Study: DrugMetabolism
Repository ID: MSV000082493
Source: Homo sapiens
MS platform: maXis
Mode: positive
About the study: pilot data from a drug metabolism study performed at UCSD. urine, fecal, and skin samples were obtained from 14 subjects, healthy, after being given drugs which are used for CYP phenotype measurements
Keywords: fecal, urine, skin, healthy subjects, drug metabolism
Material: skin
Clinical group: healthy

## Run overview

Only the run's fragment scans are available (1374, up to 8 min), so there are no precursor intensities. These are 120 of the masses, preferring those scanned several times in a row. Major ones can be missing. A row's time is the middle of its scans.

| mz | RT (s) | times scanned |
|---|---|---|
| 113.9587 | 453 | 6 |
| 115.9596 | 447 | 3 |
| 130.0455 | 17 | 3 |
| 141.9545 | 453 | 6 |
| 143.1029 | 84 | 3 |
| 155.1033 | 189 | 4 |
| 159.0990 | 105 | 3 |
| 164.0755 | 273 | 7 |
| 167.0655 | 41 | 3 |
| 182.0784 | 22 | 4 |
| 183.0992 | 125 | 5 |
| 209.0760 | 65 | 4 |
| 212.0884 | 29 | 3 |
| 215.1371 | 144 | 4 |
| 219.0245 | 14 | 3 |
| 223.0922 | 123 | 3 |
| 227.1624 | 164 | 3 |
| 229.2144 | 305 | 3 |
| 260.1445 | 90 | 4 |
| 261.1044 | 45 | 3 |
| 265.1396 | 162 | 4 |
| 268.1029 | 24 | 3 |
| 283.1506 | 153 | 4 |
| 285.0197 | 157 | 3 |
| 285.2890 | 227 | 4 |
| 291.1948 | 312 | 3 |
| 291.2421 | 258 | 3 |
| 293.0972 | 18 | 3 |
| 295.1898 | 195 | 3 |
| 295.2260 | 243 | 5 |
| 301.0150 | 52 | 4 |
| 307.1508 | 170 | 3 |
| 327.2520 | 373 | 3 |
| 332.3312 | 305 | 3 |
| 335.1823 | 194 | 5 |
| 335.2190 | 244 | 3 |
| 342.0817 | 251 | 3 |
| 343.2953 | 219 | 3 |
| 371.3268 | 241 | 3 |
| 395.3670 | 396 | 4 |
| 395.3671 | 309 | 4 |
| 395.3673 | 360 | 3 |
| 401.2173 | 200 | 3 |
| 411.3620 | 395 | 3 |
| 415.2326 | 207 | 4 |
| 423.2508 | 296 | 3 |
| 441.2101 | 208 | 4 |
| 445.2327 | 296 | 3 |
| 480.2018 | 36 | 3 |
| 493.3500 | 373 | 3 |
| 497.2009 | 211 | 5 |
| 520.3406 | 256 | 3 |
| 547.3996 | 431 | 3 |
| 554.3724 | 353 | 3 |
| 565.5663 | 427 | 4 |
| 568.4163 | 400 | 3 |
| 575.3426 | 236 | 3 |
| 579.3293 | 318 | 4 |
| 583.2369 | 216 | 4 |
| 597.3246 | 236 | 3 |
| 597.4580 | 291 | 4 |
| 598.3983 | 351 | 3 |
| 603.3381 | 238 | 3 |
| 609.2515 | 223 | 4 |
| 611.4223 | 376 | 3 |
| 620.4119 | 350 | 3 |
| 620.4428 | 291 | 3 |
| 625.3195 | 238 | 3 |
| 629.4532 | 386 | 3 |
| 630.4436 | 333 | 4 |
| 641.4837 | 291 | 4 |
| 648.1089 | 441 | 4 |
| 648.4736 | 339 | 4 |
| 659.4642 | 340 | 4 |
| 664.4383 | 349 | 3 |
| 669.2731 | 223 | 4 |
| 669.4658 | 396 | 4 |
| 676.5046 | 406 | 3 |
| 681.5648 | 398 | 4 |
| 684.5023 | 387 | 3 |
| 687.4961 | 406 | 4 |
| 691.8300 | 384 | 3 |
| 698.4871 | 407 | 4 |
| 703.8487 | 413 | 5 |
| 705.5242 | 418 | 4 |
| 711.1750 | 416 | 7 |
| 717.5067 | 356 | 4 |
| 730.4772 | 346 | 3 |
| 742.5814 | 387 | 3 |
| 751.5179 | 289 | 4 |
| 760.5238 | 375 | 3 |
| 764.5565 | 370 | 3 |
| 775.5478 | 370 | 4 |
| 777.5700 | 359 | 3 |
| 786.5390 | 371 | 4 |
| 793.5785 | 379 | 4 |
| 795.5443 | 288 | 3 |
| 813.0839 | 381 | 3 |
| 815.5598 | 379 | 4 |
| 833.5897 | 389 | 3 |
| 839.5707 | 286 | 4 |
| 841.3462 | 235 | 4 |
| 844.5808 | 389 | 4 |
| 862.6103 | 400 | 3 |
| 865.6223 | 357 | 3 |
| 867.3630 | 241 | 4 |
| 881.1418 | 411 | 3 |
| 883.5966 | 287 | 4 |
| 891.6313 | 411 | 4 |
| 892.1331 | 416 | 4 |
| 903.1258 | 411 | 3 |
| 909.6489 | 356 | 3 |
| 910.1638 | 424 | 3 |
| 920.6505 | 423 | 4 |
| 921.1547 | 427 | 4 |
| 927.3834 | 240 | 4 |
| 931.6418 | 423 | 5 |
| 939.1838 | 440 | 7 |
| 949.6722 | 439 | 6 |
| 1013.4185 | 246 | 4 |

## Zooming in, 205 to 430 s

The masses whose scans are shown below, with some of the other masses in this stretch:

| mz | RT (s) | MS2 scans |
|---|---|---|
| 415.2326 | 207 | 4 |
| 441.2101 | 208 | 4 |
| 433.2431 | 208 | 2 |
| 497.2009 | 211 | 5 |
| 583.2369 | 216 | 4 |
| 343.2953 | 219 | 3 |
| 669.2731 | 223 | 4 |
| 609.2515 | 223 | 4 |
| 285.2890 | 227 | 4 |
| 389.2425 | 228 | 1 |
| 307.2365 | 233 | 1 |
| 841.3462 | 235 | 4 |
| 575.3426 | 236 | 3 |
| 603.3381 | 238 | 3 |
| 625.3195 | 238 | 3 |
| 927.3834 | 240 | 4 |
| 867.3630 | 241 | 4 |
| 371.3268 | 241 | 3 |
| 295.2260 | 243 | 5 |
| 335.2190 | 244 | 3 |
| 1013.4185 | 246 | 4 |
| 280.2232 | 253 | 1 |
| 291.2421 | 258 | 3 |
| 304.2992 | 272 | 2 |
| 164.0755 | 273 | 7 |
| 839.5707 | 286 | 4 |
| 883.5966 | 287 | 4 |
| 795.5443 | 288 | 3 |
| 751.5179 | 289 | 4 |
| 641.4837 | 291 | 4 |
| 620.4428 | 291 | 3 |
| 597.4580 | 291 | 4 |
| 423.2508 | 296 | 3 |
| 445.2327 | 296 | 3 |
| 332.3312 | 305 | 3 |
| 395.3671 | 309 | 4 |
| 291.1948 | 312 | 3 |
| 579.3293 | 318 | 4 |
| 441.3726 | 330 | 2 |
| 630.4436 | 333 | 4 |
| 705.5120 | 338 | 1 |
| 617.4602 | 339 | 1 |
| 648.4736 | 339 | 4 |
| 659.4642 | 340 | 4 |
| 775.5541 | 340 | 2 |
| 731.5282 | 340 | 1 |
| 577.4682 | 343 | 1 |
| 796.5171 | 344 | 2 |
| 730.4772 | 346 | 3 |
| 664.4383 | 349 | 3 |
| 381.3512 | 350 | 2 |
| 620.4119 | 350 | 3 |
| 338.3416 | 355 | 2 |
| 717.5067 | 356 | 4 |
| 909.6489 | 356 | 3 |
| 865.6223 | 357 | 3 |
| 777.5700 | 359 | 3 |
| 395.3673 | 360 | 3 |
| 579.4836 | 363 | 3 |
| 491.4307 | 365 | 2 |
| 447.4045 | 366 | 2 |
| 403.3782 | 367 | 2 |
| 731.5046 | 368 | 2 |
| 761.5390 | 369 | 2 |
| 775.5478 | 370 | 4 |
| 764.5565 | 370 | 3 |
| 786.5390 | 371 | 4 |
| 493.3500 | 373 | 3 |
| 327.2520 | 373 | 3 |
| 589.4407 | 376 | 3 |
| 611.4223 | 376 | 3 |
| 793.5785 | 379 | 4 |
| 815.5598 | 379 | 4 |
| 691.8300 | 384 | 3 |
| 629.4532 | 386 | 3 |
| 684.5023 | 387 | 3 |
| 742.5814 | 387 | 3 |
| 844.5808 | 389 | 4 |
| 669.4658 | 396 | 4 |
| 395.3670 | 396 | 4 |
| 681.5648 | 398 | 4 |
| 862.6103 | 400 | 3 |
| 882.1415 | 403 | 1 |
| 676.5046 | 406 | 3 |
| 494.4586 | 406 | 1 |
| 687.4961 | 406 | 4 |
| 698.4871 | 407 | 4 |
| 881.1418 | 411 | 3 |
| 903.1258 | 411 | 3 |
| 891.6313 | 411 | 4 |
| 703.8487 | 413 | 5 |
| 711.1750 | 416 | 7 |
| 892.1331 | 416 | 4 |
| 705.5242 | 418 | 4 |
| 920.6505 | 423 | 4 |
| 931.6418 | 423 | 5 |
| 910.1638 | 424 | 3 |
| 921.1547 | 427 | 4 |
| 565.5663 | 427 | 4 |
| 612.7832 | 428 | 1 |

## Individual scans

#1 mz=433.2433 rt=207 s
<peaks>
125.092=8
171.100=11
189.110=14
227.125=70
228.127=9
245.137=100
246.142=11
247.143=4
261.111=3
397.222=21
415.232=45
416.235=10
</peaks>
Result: Ion formula probably C21H37O9+.
Peak formulas, by exact mass: 171.100 C9H15O3+; 189.110 C9H17O4+; 227.125 C12H19O4+; 245.137 C12H21O5+; 397.222 C21H33O7+ (2 H2O lost); 415.232 C21H35O8+ (H2O lost)

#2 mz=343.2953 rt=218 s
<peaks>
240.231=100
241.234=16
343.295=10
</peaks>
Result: The ion is C19H39N2O3+. Estimated probability 1.00. Likely class: Carboxylic acids and derivatives.
Peak formulas, by exact mass: 240.231 C15H30NO+; 343.295 precursor

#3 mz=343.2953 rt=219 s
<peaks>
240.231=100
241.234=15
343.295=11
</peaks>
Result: The ion is C19H39N2O3+. Estimated probability 0.99. Likely class: Carboxylic acids and derivatives.
Peak formulas, by exact mass: 240.231 C15H30NO+; 343.295 precursor

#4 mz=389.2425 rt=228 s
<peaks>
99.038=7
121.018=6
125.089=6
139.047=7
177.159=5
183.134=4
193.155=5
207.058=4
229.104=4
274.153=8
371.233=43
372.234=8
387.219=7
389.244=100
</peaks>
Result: Losses from the precursor: H2O to 371.233.

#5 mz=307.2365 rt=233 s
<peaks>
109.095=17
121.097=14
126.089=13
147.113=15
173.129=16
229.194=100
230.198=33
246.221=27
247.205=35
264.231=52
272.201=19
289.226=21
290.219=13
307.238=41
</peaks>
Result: Losses from the precursor: H2O to 289.226, HNCO to 264.231. Ranked ion formulas (unconfirmed): C18H31N2O2+ 0.76. Top candidate: [M+H]+ of C18H30N2O2. Under C18H31N2O2+: fragment formulas: 289.226 C18H29N2O+, 272.201 C18H26NO+, 264.231 C17H30NO+, 247.205 C17H27O+, 246.221 C17H28N+, 229.194 C17H25+, 173.129 C8H17N2O2+, 147.113 C6H15N2O2+, 121.097 C4H13N2O2+.

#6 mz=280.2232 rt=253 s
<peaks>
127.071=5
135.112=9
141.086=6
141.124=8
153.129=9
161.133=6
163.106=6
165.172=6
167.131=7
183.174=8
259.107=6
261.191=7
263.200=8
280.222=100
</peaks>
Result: The ion is C15H31NNaO2+. This ion alone may not settle the call.

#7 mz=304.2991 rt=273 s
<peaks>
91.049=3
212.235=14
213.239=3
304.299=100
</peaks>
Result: [M]+ of C21H38N: Benzododecinium, CCCCCCCCCCCC[N+](C)(C)Cc1ccccc1, or an isomer much like it. Estimated probability 0.94. Likely class: Benzene and substituted derivatives.
Peak formulas, by exact mass: 212.235 C14H30N+ (C7H8 lost); 304.299 precursor

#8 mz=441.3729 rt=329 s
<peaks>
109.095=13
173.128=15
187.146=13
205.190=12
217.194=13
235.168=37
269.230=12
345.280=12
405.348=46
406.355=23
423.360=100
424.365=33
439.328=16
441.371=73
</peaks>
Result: Ion C30H49O2+, likely [M+H]+ of C30H48O2; structure open. Estimated probability 0.96.
Peak formulas, by exact mass: 187.146 C14H19+; 217.194 C16H25+; 235.168 C15H23O2+; 345.280 C23H37O2+ (C7H12 lost); 405.348 C30H45+ (2 H2O lost); 423.360 C30H47O+ (H2O lost); 441.371 precursor

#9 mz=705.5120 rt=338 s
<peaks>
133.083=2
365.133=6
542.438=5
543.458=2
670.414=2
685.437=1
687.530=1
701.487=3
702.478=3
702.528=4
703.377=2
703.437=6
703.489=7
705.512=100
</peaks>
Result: Ion formula probably C36H74NaO11+. This ion alone may not settle the call.

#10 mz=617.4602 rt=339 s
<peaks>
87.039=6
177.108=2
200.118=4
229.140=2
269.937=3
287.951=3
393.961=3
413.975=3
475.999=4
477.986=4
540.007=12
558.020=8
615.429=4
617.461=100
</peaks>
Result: The ion is C32H66NaO9+. This ion alone may not settle the call.

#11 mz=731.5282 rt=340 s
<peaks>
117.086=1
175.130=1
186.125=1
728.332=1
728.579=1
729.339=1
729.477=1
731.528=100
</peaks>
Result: Ion formula probably C38H76NaO11+. This ion alone may not settle the call.

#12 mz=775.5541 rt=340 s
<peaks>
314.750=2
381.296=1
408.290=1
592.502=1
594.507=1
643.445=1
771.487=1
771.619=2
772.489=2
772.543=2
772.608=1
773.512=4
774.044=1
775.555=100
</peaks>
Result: Ion formula probably C45H77NO7P+. What was isolated is the M+1 isotope of that ion.

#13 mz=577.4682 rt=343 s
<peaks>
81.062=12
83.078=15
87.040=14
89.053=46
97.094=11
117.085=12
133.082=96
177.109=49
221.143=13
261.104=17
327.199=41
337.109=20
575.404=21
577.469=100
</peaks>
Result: Ion formula probably C32H65O8+. Some main peaks are unassigned, so the spectrum may be mixed.

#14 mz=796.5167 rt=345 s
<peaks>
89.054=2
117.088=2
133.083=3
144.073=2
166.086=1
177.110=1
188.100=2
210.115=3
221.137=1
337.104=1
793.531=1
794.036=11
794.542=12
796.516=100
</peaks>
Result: Ion formula probably C45H76NNaO7P+. This ion alone may not settle the call.

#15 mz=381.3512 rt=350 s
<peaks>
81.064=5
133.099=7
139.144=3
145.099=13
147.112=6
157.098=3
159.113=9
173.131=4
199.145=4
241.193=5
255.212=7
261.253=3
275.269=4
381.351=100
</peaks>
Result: The ion is C28H45+.

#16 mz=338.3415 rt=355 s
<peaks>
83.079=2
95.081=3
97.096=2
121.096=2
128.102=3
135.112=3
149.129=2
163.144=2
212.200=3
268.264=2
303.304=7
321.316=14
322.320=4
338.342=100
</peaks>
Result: The ion is C22H44NO+. This scan alone may not settle the call.

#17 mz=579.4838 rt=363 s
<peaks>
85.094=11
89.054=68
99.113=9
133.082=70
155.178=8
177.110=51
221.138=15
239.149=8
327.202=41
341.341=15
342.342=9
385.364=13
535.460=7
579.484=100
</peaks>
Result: The ion is C32H67O8+. This scan alone may not settle the call.

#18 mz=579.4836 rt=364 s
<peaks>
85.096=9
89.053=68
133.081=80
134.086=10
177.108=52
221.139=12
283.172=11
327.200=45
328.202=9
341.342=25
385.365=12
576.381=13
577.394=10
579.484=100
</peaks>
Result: Ion formula probably C32H67O8+. Some main peaks are unassigned, so the spectrum may be mixed.

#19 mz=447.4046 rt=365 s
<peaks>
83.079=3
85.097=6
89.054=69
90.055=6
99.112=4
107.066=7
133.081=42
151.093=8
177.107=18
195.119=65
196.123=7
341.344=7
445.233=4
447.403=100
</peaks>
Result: Ion formula probably C26H55O5+. This scan alone may not settle the call. Some main peaks are unassigned, so the spectrum may be mixed.

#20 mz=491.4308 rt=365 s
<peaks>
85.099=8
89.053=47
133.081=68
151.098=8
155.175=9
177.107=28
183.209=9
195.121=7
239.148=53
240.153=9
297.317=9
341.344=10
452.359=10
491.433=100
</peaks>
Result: Ion C28H59O6+, likely [M+H]+ of C28H58O6; structure open. Some main peaks are unassigned, so the spectrum may be mixed.

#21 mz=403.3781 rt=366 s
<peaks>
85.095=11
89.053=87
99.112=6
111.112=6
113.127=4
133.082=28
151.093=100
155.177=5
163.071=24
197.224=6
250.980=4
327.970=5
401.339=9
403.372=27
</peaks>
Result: Ion C24H51O4+, likely [M+H]+ of C24H50O4; structure open. Some main peaks are unassigned, so the spectrum may be mixed.

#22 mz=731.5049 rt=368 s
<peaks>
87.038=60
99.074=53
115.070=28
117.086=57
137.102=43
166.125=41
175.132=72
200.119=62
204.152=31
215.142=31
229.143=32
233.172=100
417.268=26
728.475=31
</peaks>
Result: Ion formula probably C41H73NaO7P+. This ion alone may not settle the call.

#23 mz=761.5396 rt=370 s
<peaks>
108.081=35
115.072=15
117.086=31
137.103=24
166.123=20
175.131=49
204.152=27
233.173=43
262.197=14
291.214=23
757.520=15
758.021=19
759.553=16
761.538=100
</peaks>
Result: By mass alone: 166.123 C10H16NO+, 108.081 C7H10N+.

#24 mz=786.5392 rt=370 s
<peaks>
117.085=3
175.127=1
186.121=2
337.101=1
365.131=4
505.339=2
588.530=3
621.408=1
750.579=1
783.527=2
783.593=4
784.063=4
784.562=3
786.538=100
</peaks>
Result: Ion formula probably C46H77NO7P+. This ion alone may not settle the call.

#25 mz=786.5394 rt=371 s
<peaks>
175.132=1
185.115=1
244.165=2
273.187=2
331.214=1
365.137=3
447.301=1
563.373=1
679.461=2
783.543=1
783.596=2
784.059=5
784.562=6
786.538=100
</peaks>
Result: Ion formula probably C46H77NO7P+. This ion alone may not settle the call.

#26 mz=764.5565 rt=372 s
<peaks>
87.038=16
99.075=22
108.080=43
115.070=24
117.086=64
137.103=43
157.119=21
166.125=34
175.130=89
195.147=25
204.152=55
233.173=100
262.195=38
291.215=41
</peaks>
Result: Ion formula probably C42H79NNaO9+. This ion alone may not settle the call.

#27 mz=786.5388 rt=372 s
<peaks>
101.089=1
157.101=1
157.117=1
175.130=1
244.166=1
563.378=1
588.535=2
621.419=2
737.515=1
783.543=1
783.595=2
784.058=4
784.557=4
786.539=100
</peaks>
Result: Ion formula probably C46H77NO7P+. This ion alone may not settle the call.

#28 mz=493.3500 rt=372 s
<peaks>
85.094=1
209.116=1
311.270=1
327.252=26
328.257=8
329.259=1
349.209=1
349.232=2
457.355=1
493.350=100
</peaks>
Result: Ion formula probably C27H50NaO6+.
Peak formulas, by exact mass: 349.232 C19H34NaO4+; 493.350 precursor

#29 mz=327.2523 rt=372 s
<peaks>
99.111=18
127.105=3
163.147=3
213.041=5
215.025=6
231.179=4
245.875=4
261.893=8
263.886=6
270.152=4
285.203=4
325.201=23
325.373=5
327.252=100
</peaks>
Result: Ion formula probably C19H35O4+. This scan alone may not settle the call.

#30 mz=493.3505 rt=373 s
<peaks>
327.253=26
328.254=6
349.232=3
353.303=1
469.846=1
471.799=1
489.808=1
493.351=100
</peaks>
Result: Ion formula probably C27H50NaO6+.
Peak formulas, by exact mass: 327.253 C19H35O4+; 349.232 C19H34NaO4+; 493.351 precursor

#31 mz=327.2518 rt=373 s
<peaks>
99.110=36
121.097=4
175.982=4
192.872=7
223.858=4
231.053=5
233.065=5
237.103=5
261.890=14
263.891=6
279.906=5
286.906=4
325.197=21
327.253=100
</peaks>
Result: Ion formula probably C19H35O4+. This scan alone may not settle the call.

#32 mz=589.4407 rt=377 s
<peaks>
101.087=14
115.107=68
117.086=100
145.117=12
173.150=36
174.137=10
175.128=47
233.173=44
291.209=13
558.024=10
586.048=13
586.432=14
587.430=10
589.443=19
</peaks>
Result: Not annotated.

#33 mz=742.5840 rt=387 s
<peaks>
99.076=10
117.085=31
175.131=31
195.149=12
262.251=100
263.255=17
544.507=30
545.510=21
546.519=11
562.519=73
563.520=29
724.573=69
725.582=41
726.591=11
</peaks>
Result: Ion C42H80NO9+, likely [M+H]+ of C42H79NO9; structure open. Estimated probability 0.94. Likely class: Sphingolipids.
Peak formulas, by exact mass: 175.131 C9H19O3+; 262.251 C18H32N+; 544.507 C36H66NO2+; 546.519 C36H68NO2+; 562.519 C36H68NO3+; 724.573 C42H78NO8+ (H2O lost)

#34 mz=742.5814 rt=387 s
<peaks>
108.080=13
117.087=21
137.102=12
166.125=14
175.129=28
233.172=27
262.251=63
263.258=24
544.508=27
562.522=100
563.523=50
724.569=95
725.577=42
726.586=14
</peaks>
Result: Ion C42H80NO9+, likely [M+H]+ of C42H79NO9; structure open. Estimated probability 0.95. Likely class: Sphingolipids.
Peak formulas, by exact mass: 108.080 C7H10N+; 233.172 C12H25O4+; 262.251 C18H32N+; 544.508 C36H66NO2+; 562.522 C36H68NO3+; 724.569 C42H78NO8+ (H2O lost)

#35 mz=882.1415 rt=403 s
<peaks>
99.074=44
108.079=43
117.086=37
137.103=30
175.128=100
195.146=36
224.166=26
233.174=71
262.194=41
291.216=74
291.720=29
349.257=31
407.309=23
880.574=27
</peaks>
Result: Unassigned.

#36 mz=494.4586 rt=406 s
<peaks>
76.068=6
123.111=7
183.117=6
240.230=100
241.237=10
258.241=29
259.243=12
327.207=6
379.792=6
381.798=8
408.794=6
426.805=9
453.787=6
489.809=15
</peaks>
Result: Ranked ion formulas (unconfirmed): C31H60NO3+ 0.49.

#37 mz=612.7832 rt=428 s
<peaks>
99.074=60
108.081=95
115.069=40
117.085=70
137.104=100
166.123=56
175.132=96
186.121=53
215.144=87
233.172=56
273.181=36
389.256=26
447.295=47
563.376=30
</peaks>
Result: By mass alone: 108.081 C7H10N+.

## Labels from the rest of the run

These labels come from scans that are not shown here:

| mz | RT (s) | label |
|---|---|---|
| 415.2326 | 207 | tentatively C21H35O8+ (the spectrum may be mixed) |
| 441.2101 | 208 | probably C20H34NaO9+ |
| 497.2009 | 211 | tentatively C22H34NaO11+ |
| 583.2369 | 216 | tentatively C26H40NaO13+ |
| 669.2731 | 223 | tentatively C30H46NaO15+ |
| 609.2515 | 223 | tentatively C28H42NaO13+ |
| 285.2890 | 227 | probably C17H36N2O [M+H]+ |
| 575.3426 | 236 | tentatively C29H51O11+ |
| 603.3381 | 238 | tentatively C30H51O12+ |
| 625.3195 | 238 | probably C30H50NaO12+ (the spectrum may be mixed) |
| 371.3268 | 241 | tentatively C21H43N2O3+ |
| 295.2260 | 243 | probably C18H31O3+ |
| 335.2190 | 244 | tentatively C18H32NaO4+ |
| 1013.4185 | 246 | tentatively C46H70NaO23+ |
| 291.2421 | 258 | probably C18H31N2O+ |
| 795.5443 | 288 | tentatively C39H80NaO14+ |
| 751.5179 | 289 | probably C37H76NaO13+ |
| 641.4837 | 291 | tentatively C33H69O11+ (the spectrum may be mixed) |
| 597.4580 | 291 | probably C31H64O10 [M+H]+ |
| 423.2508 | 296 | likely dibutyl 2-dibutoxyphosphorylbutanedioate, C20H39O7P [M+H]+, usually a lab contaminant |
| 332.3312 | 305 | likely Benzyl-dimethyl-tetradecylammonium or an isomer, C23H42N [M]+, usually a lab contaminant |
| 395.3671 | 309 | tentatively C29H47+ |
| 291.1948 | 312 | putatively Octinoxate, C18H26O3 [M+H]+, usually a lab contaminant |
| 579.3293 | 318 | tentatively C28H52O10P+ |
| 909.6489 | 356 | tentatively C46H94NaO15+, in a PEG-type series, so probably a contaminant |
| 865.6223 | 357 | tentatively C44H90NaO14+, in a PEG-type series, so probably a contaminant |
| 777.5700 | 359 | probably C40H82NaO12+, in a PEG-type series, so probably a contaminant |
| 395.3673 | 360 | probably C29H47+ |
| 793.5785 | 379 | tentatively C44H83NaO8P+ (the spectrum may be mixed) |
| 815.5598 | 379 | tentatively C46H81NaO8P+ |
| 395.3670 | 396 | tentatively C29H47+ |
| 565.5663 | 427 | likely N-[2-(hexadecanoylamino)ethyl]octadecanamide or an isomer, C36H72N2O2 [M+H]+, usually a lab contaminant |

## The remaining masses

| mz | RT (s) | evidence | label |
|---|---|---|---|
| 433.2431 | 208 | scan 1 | tentatively C21H37O9+ |
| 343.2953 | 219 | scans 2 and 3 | C19H39N2O3+ |
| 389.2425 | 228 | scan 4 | unknown |
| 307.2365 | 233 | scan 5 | unknown |
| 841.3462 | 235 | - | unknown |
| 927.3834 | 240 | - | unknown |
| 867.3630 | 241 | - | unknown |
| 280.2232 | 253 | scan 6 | probably C15H31NNaO2+ |
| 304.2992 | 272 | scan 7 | Benzododecinium or an isomer, C21H38N [M]+, usually a lab contaminant |
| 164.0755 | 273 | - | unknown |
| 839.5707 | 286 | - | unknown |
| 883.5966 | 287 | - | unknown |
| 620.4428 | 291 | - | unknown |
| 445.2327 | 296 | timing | probably [M+Na]+ of the molecule that gives 423.2508 (likely dibutyl 2-dibutoxyphosphorylbutanedioate), usually a lab contaminant |
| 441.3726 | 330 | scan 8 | probably C30H48O2 [M+H]+ |
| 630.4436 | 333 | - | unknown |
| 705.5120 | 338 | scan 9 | tentatively C36H74NaO11+ |
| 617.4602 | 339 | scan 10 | probably C32H66NaO9+ |
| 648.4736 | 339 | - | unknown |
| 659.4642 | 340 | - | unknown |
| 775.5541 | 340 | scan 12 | perhaps an isotope peak of C45H77NO7P+ |
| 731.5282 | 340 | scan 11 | tentatively C38H76NaO11+ |
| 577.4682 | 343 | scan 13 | tentatively C32H65O8+ (the spectrum may be mixed) |
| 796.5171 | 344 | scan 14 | tentatively C45H76NNaO7P+, in a PEG-type series, so probably a contaminant |
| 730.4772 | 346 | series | likely a PEG-type polymer or detergent, one of a series 44.026 Da apart in neutral mass |
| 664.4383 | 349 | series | likely a PEG-type polymer or detergent, one of a series 44.026 Da apart in neutral mass |
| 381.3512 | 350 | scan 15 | probably C28H45+ |
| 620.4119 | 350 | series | likely a PEG-type polymer or detergent, one of a series 44.026 Da apart in neutral mass |
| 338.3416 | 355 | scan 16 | probably C22H44NO+ |
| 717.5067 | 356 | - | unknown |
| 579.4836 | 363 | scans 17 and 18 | probably C32H67O8+, in a PEG-type series, so probably a contaminant |
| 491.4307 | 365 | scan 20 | probably C28H58O6 [M+H]+ (the spectrum may be mixed), in a PEG-type series, so probably a contaminant |
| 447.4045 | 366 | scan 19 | tentatively C26H55O5+ (the spectrum may be mixed), in a PEG-type series, so probably a contaminant |
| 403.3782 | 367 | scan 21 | probably C24H50O4 [M+H]+ (the spectrum may be mixed), in a PEG-type series, so probably a contaminant |
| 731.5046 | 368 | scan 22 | tentatively C41H73NaO7P+ |
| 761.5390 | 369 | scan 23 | unknown |
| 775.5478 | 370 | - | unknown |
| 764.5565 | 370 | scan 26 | tentatively C42H79NNaO9+ |
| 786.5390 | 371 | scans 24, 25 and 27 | tentatively C46H77NO7P+ |
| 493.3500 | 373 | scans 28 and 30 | tentatively C27H50NaO6+ |
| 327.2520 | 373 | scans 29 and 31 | tentatively C19H35O4+ |
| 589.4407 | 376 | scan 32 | unknown |
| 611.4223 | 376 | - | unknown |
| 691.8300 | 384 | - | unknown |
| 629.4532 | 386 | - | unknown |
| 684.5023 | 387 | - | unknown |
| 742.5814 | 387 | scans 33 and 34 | probably C42H79NO9 [M+H]+ |
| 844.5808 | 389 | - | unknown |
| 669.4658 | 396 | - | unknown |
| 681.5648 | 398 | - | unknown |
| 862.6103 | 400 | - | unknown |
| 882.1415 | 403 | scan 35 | unknown |
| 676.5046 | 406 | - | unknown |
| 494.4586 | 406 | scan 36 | unknown |
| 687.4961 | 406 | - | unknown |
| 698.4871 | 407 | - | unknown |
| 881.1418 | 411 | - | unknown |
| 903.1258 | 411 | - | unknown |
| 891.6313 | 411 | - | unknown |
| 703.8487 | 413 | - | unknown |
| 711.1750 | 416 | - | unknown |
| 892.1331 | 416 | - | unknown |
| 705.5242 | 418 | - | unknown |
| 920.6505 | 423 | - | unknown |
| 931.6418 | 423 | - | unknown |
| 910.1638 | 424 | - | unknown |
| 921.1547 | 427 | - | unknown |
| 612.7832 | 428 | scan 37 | unknown |

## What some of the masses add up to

- At 296 s, 2 masses probably come from one molecule, likely dibutyl 2-dibutoxyphosphorylbutanedioate (C20H39O7P), usually a lab contaminant: 423.2508 [M+H]+ and 445.2327 [M+Na]+.